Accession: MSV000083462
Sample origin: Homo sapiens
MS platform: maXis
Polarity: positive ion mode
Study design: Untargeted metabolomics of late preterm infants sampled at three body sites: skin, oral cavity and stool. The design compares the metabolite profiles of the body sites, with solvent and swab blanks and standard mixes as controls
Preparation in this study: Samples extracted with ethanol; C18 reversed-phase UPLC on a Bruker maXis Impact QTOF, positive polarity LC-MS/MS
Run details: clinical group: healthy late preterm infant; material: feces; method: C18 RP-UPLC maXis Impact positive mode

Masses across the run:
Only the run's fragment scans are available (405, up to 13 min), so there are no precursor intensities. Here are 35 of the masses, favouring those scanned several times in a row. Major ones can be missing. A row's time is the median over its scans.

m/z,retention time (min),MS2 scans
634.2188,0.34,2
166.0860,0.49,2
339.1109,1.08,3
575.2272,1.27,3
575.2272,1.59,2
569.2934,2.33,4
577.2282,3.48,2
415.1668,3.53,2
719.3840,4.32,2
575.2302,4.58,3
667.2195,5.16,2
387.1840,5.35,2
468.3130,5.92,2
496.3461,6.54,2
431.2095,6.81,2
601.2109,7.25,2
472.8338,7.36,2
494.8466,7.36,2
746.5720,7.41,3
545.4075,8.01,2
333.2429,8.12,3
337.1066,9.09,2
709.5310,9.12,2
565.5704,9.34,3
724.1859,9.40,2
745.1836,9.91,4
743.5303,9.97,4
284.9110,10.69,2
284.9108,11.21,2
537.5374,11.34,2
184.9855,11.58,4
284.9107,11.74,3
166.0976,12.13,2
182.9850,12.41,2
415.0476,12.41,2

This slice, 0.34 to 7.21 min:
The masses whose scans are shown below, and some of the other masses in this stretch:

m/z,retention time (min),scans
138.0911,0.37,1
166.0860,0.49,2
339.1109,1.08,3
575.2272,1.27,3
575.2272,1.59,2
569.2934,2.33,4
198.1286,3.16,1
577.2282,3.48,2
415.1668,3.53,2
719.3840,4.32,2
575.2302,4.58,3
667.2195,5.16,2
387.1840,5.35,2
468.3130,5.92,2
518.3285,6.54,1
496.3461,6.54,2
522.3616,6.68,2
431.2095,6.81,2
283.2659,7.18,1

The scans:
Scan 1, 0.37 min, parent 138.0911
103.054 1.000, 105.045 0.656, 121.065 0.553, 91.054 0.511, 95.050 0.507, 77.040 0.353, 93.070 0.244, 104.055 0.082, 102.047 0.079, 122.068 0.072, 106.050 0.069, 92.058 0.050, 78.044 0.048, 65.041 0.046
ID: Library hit: Tyramine; C8H11NO; [M+H]+; NCCc1ccc(O)cc1. The isomer m-Tyramine (NCCc1cccc(O)c1) fits about as well.
Annotated peaks: m/z 77.040 C6H5+ (C2H7NO lost) | m/z 91.054 C7H7+ (CH5NO lost) | m/z 93.070 C7H9+ (CH3NO lost) | m/z 95.050 C6H7O+ (C2H5N lost) | m/z 103.054 C8H7+ (H2O + NH3 lost) | m/z 121.065 C8H9O+ (NH3 lost)

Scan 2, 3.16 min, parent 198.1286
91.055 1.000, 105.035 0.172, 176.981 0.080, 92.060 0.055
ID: Ion formula C14H16N+; adduct and structure open.
Annotated peaks: m/z 91.055 C7H7+ (C7H9N lost)

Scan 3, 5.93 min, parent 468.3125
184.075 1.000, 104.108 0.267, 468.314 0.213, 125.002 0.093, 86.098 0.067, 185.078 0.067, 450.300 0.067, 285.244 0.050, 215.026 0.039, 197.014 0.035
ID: Lipid LPC 14:0 (C22H46NO7P, [M+H]+), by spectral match. The spectrum gives chain length, not branching or attachment site.
Annotated peaks: m/z 86.098 C5H12N+ | m/z 104.108 C5H14NO+ | m/z 125.002 C2H6O4P+ | m/z 285.244 C17H33O3+ (C5H14NO4P lost) | m/z 450.300 C22H45NO6P+ (H2O lost) | m/z 468.314 precursor

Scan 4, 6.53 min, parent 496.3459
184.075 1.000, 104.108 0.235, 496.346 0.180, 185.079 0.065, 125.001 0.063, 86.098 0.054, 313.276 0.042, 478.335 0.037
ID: Ion formula C24H51NO7P+; adduct and structure open. Likely class: Glycerophospholipids.
Annotated peaks: m/z 86.098 C5H12N+ | m/z 104.108 C5H14NO+ | m/z 125.001 C2H6O4P+ | m/z 313.276 C19H37O3+ (C5H14NO4P lost) | m/z 496.346 precursor

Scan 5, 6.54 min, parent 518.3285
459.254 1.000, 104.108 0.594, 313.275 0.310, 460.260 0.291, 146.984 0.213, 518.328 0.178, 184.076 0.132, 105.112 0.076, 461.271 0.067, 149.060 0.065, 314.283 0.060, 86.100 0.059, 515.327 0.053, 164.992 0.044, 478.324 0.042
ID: Lipid LPC 16:0 (C24H50NO7P, [M+Na]+); chains and positions are not fixed.
Annotated peaks: m/z 104.108 C5H14NO+ | m/z 149.060 C9H9O2+ | m/z 164.992 C2H7NaO5P+ | m/z 184.076 C12H10NO+ | m/z 313.275 C19H37O3+ | m/z 459.254 C21H41NaO7P+ (C3H9N lost) | m/z 518.328 precursor

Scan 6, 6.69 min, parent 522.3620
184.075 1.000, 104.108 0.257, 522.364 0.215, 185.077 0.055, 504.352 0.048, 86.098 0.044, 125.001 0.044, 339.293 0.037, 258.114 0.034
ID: Ion formula C26H53NO7P+; adduct and structure open.
Annotated peaks: m/z 86.098 C5H12N+ | m/z 104.108 C5H14NO+ | m/z 125.001 C2H6O4P+ | m/z 504.352 C26H51NO6P+ (H2O lost)

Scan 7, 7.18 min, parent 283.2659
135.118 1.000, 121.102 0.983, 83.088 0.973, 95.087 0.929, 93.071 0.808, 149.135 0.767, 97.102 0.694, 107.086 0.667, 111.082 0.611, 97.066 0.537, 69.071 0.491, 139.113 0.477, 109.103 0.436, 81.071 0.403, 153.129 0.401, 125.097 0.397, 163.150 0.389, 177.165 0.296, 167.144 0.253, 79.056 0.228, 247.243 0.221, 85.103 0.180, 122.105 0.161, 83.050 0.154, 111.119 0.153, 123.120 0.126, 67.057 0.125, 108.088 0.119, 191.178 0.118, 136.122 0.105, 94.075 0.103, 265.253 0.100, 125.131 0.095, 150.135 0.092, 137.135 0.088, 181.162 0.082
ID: Ion formula C18H35O2+; adduct and structure open.
Annotated peaks: m/z 69.071 C5H9+ | m/z 81.071 C6H9+ | m/z 83.050 C5H7O+ | m/z 93.071 C7H9+ | m/z 95.087 C7H11+ (C11H24O2 lost) | m/z 97.066 C6H9O+ (C12H26O lost) | m/z 97.102 C7H13+ (C11H22O2 lost) | m/z 107.086 C8H11+ | m/z 111.082 C7H11O+ (C11H24O lost) | m/z 111.119 C8H15+ (C10H20O2 lost) | m/z 121.102 C9H13+ | m/z 125.097 C8H13O+ (C10H22O lost) | m/z 135.118 C10H15+ | m/z 137.135 C10H17+ (C8H18O2 lost) | m/z 139.113 C9H15O+ (C9H20O lost) | m/z 149.135 C11H17+ | m/z 153.129 C10H17O+ (C8H18O lost) | m/z 167.144 C11H19O+ (C7H16O lost) | m/z 247.243 C18H31+ (2 H2O lost) | m/z 265.253 C18H33O+ (H2O lost)

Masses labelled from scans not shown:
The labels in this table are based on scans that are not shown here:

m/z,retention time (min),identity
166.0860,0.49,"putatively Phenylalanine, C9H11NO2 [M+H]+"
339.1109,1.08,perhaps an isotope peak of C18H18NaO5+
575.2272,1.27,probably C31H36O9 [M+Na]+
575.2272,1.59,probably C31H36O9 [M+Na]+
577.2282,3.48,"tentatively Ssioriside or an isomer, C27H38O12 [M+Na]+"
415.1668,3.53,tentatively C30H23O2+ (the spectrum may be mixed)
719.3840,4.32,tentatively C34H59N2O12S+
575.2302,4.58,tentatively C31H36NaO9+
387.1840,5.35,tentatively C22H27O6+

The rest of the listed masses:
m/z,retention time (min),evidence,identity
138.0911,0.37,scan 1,"putatively Tyramine or an isomer, C8H11NO [M+H]+"
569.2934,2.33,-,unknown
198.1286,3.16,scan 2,C14H16N+
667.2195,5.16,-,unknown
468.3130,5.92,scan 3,"putatively LPC 14:0, C22H46NO7P [M+H]+"
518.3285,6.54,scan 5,"LPC 16:0, C24H50NO7P [M+Na]+"
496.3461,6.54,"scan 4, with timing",probably [M+H]+ of the molecule that gives 518.3285 (LPC 16:0)
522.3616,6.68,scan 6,C26H53NO7P+
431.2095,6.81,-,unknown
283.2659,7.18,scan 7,C18H35O2+

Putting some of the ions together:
- At 6.54 min, 2 masses probably come from one molecule, LPC 16:0 (C24H50NO7P): 518.3285 [M+Na]+ and 496.3461 [M+H]+.